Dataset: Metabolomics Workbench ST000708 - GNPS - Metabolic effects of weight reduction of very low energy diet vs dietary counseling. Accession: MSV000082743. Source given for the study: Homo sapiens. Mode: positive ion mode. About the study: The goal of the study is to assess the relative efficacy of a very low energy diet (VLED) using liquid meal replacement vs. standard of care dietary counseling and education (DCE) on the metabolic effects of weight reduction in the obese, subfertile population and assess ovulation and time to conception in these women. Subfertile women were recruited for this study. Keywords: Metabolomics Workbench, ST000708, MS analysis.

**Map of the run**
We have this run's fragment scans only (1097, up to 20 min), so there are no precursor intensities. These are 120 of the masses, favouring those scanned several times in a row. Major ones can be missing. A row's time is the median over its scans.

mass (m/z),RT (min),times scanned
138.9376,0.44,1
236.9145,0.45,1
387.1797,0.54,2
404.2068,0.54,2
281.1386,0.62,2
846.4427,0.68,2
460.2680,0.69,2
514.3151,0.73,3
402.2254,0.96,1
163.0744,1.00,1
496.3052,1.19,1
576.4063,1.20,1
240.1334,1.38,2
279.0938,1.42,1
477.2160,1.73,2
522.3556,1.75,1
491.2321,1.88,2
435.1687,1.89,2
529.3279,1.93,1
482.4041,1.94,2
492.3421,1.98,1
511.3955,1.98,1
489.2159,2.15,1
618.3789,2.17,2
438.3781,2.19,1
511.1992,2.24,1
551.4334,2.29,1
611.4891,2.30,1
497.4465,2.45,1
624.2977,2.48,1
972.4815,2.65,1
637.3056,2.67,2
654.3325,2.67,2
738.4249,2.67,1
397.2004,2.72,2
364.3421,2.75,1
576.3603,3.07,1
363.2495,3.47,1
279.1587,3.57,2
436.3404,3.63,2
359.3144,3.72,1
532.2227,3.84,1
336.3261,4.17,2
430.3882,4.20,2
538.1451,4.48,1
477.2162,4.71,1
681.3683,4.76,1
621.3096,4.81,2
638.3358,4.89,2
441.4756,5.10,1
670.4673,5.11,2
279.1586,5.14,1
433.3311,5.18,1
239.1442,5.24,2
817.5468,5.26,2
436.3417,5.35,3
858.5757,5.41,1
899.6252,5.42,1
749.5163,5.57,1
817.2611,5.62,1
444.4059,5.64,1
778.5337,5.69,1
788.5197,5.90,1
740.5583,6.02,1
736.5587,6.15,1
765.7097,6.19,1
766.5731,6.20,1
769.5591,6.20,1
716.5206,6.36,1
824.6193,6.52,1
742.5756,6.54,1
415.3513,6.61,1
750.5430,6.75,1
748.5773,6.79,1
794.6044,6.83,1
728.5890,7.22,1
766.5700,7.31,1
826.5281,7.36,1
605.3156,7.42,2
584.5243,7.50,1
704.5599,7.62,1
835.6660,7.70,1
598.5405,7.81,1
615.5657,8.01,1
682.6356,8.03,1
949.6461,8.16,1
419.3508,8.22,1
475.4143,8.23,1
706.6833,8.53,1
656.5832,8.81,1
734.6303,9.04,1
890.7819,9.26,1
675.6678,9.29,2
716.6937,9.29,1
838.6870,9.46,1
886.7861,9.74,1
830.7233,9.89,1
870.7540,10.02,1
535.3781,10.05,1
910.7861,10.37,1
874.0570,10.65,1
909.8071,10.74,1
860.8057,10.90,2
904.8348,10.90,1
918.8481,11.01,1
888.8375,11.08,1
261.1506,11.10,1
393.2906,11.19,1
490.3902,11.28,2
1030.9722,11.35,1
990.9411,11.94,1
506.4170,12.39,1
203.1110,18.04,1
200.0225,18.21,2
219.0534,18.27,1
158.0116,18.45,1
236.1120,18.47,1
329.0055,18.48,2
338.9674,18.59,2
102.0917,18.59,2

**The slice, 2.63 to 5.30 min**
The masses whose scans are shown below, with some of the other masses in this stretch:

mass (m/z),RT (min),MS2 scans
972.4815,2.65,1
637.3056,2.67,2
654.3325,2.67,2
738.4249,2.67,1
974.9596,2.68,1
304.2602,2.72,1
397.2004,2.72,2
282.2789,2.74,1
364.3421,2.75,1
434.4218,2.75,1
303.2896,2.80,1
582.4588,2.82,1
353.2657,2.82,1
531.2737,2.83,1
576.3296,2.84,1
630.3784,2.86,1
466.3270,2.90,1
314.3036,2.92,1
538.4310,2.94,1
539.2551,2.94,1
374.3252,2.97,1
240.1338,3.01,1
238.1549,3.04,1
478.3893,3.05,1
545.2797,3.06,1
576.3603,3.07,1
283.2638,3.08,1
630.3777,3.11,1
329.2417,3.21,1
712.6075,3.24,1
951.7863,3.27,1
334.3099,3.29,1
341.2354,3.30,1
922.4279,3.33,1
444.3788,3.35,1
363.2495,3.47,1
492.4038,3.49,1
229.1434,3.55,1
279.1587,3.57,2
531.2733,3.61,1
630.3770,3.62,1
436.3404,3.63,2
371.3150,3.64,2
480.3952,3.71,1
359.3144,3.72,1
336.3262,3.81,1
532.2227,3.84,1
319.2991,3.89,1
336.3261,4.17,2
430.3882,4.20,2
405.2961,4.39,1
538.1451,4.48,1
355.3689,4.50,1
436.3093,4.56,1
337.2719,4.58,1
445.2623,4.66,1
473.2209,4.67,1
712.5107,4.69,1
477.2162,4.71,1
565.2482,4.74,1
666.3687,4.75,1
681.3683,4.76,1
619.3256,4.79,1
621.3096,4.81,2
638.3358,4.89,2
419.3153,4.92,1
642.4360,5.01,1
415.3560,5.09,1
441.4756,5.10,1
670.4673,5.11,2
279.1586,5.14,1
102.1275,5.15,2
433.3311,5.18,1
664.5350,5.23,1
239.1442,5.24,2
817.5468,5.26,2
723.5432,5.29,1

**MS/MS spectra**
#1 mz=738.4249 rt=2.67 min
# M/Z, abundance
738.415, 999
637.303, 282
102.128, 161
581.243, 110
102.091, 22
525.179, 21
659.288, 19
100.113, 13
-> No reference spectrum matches. Candidate ion formulas, none certain: C35H64NO15+, score 0.25. By mass alone: 102.128 C6H16N+, 102.091 C5H12NO+.

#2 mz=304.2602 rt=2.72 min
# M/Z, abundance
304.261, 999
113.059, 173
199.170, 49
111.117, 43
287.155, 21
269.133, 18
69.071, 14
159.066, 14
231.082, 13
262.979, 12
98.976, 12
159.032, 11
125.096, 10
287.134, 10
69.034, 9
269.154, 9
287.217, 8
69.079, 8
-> Composition C18H35NNaO+; not identified further. Another ion of the same compound would help confirm this.

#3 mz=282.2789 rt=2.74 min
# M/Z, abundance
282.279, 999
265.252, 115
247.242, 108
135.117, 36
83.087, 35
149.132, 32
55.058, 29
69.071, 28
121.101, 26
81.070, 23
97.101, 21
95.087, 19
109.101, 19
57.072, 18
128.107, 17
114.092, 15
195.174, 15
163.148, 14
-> Tentatively the lipid FA 18:1 amide (C18H35NO, [M+H]+).
Fragment ions: 69.071 C5H9+; 81.070 C6H9+; 97.101 C7H13+; 109.101 C8H13+; 121.101 C9H13+; 128.107 C7H14NO+; 135.117 C10H15+; 149.132 C11H17+; 195.174 C13H23O+ loss of C5H13N; 247.242 C18H31+ loss of H2O + NH3; 265.252 C18H33O+ loss of NH3; 282.279 precursor

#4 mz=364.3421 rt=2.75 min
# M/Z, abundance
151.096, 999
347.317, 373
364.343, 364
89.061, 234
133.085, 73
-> Likely 2-[2-(2-tetradecoxyethoxy)ethoxy]ethanol, CCCCCCCCCCCCCCOCCOCCOCCO or a close isomer (C20H42O4, [M+NH4]+). Likely class: Organooxygen compounds.
Fragment ions: 151.096 C6H15O4+; 347.317 C20H43O4+ loss of NH3; 364.343 precursor

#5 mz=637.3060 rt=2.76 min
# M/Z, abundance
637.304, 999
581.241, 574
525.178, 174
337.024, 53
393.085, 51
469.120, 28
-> Best ion formula, uncertain: C33H51O8P2+. Another ion of the same compound would help confirm this.
Fragment ions: 393.085 C15H23O8P2+; 525.178 C25H35O8P2+; 581.241 C29H43O8P2+ loss of C4H8; 637.304 precursor

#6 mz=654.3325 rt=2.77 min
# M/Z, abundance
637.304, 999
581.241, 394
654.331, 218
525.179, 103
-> Best ion formula, uncertain: C33H54NO8P2+.
Fragment ions: 525.179 C25H35O8P2+; 581.241 C29H43O8P2+ loss of C4H11N; 637.304 C33H51O8P2+ loss of NH3; 654.331 precursor
Possible structures for C33H50O8P2 [M+NH4]+ (probability): CC(C)(C)c1ccc(OP2(=O)OCC3(CO2)COP(=O)(Oc2ccc(C(C)(C)C)cc2C(C)(C)C)OC3)c(C(C)(C)C)c1: 38%; something else: 62%

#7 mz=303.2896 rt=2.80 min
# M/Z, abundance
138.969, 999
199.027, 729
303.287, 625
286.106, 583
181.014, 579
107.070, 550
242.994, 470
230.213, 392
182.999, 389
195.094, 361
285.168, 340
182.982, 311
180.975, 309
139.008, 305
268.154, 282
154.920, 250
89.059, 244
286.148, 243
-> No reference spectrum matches. No formula scored well. By mass alone: 107.070 C4H11O3+, 89.059 C4H9O2+. Commonly read as 89.059 (polyethylene glycol unit), though other structures fit.

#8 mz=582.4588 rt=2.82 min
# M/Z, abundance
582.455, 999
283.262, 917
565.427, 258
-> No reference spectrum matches. Candidate ion formulas, none certain: C30H64NO9+, score 0.81. Under C30H64NO9+: fragments: 565.427 C30H61O9+, 283.262 C18H35O2+.

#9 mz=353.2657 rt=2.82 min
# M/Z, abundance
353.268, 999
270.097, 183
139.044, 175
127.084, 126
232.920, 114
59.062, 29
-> Composition C19H38NaO4+; not identified further. Another ion of the same compound would help confirm this.

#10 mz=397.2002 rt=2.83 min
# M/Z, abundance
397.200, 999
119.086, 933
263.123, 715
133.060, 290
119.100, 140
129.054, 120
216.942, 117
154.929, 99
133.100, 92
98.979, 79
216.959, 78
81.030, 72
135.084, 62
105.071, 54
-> Best ion formula, uncertain: C24H29O5+. The call may need more than this one scan.

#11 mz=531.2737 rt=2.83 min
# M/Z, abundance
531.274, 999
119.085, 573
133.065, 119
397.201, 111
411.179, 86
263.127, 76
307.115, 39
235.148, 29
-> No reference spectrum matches. Candidate ion formulas, none certain: C33H39O6+, score 0.27. By mass alone: 119.085 C9H11+.

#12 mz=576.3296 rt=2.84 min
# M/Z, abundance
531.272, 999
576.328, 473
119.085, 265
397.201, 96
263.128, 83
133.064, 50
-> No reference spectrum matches. Candidate ion formulas, none certain: C28H51NO9P+, score 0.25. Losses from the precursor: C2H7N to 531.272. By mass alone: 119.085 C9H11+.

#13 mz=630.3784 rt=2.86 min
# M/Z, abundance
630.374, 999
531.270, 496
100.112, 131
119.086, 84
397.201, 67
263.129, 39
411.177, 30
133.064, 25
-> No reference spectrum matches. Candidate ion formulas, none certain: C39H52NO6+, score 0.31. By mass alone: 119.086 C9H11+, 100.112 C6H14N+.

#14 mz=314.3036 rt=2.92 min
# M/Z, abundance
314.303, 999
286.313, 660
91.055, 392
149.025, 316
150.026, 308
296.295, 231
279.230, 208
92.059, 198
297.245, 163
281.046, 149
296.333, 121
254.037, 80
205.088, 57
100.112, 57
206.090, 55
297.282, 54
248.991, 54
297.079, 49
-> C19H40NO2+; most likely C19H39NO2 as [M+H]+. No structure assigned.

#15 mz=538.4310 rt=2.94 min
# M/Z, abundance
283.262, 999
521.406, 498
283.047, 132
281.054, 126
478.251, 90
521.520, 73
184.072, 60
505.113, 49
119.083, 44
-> Best ion formula, uncertain: C28H60NO8+. The call may need more than this one scan.
Fragment ions: 283.262 C18H35O2+; 521.406 C28H57O8+ loss of NH3
Possible structures for C28H56O8 [M+NH4]+ (probability): CCCCCCCCCCCCCCCCOCCOCCOCCOCCOCCOCC(=O)O: 12%; something else: 88%

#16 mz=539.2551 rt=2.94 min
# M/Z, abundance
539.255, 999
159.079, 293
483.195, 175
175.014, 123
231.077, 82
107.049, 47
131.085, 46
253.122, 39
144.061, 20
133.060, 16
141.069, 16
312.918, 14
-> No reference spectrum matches. No formula scored well. By mass alone: 141.069 C11H9+, 131.085 C10H11+, 107.049 C7H7O+.

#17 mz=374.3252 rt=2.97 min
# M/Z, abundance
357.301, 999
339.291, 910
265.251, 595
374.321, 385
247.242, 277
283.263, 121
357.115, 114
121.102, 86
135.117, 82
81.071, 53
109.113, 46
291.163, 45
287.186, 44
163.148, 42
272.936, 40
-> Probably MG 18:1, C21H40O4, as [M+NH4]+.
Fragment ions: 135.117 C10H15+; 163.148 C12H19+; 247.242 C18H31+; 265.251 C18H33O+; 283.263 C18H35O2+ loss of C3H9NO2; 357.301 C21H41O4+ loss of NH3; 374.321 precursor

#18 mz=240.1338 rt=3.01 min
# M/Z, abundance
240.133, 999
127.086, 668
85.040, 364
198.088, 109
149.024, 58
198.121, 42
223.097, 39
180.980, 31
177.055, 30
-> Best ion formula, uncertain: C11H18N3O3+.
Fragment ions: 85.040 C3H5N2O+; 127.086 C6H11N2O+; 198.088 C8H12N3O3+ loss of C3H6; 240.133 precursor

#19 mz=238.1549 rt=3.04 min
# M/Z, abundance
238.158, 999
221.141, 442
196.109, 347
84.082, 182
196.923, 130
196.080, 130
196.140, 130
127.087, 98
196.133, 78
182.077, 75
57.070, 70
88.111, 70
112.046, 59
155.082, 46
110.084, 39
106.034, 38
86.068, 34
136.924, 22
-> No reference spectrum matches. No formula scored well. By mass alone: 127.087 C6H11N2O+, 88.111 C5H14N+, 57.070 C4H9+.

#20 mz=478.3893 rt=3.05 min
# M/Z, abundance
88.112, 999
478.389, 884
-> Best ion formula, uncertain: C29H52NO4+. Likely class: Steroids and steroid derivatives.
Fragment ions: 88.112 C5H14N+; 478.389 precursor

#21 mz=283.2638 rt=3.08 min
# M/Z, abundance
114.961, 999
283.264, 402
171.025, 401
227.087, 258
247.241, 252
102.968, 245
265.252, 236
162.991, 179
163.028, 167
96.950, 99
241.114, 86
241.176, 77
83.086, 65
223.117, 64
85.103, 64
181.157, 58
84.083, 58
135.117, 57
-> Composition C18H35O2+; not identified further. Much of the strong signal is not assigned to this ion.

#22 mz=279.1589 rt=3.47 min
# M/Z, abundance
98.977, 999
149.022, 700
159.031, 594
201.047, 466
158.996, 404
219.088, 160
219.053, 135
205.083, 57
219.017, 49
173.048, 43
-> Reads as calcium adduct ion (CaC10H27N2O4+).

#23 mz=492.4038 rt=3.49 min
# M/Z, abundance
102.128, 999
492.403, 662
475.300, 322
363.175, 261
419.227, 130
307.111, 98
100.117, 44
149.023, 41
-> Best ion formula, uncertain: C30H54NO4+. The call may need more than this one scan.
Fragment ions: 149.023 C8H5O3+; 492.403 precursor

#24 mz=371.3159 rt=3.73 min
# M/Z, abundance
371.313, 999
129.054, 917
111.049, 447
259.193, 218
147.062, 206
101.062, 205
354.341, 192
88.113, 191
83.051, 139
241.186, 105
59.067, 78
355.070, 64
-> Best ion formula, uncertain: C22H43O4+. The call may need more than this one scan.

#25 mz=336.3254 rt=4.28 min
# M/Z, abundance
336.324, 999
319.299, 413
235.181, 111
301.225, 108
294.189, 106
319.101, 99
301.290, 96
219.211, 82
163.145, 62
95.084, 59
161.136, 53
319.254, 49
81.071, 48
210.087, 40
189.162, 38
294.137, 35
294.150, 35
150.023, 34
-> Best ion formula, uncertain: C22H42NO+.

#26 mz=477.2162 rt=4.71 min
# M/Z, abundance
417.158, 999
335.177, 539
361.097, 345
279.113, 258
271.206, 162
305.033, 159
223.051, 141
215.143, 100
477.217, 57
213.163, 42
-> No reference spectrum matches. Candidate ion formulas, none certain: C29H34O4P+, score 0.68. The first would be C29H33O4P as [M+H]+. Under C29H34O4P+: assigned product ions: 417.158 C26H26O3P+, 361.097 C22H18O3P+, 305.033 C18H10O3P+, 279.113 C15H20O3P+, 271.206 C19H27O+, 223.051 C11H12O3P+, 215.143 C15H19O+, 213.163 C16H21+.

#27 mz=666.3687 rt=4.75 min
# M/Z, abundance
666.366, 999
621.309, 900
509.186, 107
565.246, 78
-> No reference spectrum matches. Candidate ion formulas, none certain: C31H56NO14+, score 0.49. Losses from the precursor: C2H7N to 621.309.

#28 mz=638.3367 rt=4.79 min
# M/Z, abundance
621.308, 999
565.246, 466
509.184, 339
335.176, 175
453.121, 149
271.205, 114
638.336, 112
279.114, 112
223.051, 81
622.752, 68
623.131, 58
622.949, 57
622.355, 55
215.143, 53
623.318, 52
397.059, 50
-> Best ion formula, uncertain: C33H54NO7P2+.
Fragment ions: 215.143 C15H19O+; 223.051 C11H12O3P+; 271.205 C19H27O+; 279.114 C15H20O3P+; 397.059 C17H19O7P2+; 453.121 C21H27O7P2+; 509.184 C25H35O7P2+; 565.246 C29H43O7P2+ loss of C4H11N; 621.308 C33H51O7P2+ loss of NH3; 638.336 precursor
Possible structures for C33H50O7P2 [M+NH4]+ (probability): CC(C)(C)c1ccc(OP2OCC3(CO2)COP(=O)(Oc2ccc(C(C)(C)C)cc2C(C)(C)C)OC3)c(C(C)(C)C)c1: 39%; something else: 61%

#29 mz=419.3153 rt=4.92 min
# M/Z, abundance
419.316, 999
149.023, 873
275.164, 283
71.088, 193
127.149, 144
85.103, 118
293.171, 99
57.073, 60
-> Likely Diisononyl phthalate, CC(C)CCCCCCOC(=O)c1ccccc1C(=O)OCCCCCCC(C)C or a close isomer (C26H42O4, [M+H]+). Likely class: Benzene and substituted derivatives.
Fragment ions: 127.149 C9H19+; 149.023 C8H5O3+; 275.164 C17H23O3+; 419.316 precursor
Possible structures for C26H42O4 [M+H]+ (probability): Diisononyl phthalate, CC(C)CCCCCCOC(=O)c1ccccc1C(=O)OCCCCCCC(C)C: 38%; Bis(3,5,5-trimethylhexyl) phthalate, CC(CCOC(=O)c1ccccc1C(=O)OCCC(C)CC(C)(C)C)CC(C)(C)C: 8%; something else: 54%

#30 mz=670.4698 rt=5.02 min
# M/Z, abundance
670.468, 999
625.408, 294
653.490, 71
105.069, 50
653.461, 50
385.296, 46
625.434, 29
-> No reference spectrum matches. Candidate ion formulas, none certain: C40H64NO7+, score 0.15. Losses from the precursor: C2H7N to 625.408.

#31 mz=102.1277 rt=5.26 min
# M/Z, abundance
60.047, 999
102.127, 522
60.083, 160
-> Best ion formula, uncertain: C6H16N+.

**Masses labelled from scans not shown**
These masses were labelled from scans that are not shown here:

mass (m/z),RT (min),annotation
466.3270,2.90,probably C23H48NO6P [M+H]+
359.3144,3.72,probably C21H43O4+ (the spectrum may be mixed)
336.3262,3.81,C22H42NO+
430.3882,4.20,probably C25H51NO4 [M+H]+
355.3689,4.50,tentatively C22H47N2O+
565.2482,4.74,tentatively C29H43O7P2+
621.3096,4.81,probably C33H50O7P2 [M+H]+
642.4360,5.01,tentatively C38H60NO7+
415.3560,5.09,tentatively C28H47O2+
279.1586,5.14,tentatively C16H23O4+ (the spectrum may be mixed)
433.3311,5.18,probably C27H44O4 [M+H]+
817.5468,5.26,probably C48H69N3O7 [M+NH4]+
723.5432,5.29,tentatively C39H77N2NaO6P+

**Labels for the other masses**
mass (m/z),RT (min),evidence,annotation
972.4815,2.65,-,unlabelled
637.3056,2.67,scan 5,tentatively C33H51O8P2+
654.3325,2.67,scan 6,tentatively C33H54NO8P2+
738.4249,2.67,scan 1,unlabelled
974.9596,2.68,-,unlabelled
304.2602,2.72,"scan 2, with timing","probably [M+Na]+ of the molecule that gives 282.2789 (tentatively FA 18:1 amide), usually a lab contaminant"
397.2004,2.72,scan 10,tentatively C24H29O5+
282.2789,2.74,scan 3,"tentatively FA 18:1 amide, C18H35NO [M+H]+, usually a lab contaminant"
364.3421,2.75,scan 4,"likely 2-[2-(2-tetradecoxyethoxy)ethoxy]ethanol or an isomer, C20H42O4 [M+NH4]+, usually a lab contaminant"
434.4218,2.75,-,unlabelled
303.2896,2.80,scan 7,unlabelled
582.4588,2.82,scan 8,unlabelled
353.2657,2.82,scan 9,probably C19H38NaO4+
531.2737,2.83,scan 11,unlabelled
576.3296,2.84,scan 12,unlabelled
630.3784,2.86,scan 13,unlabelled
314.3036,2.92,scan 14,probably C19H39NO2 [M+H]+
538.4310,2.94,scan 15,tentatively C28H60NO8+
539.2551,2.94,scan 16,unlabelled
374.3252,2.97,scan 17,"likely MG 18:1, C21H40O4 [M+NH4]+"
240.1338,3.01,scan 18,tentatively C11H18N3O3+
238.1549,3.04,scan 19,unlabelled
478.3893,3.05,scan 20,tentatively C29H52NO4+
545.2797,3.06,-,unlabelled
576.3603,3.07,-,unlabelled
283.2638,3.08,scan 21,probably C18H35O2+ (the spectrum may be mixed)
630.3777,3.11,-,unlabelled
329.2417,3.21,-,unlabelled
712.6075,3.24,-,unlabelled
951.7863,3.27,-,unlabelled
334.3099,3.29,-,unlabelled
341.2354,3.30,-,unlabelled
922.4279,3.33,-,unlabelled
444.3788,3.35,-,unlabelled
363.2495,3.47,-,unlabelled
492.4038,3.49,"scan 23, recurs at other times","tentatively C30H54NO4+ (perhaps background, or a peak's tail)"
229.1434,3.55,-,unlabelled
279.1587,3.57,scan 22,probably a calcium adduct ion
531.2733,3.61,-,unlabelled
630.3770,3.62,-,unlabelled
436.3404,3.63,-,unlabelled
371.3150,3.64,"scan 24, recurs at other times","tentatively C22H43O4+ (perhaps background, or a peak's tail)"
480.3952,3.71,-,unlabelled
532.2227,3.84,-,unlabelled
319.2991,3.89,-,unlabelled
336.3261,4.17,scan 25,tentatively C22H42NO+
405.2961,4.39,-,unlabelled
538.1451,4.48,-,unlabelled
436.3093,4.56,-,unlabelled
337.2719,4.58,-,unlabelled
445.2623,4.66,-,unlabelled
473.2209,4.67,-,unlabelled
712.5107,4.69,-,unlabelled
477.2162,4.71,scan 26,unlabelled
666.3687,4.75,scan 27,unlabelled
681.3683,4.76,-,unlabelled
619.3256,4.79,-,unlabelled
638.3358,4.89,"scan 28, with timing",probably [M+NH4]+ of the molecule that gives 621.3096 (C33H50O7P2)
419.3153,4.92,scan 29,"likely Diisononyl phthalate or an isomer, C26H42O4 [M+H]+, usually a lab contaminant"
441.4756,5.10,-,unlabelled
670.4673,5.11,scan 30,unlabelled
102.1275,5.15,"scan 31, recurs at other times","tentatively C6H16N+ (perhaps background, or a peak's tail)"
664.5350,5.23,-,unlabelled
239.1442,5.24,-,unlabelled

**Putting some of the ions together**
- At 2.74 min, 2 masses probably come from one molecule, tentatively FA 18:1 amide (C18H35NO), usually a lab contaminant: 282.2789 [M+H]+ and 304.2602 [M+Na]+.
- At 4.81 min, 2 masses probably come from one molecule, C33H50O7P2: 621.3096 [M+H]+ and 638.3358 [M+NH4]+.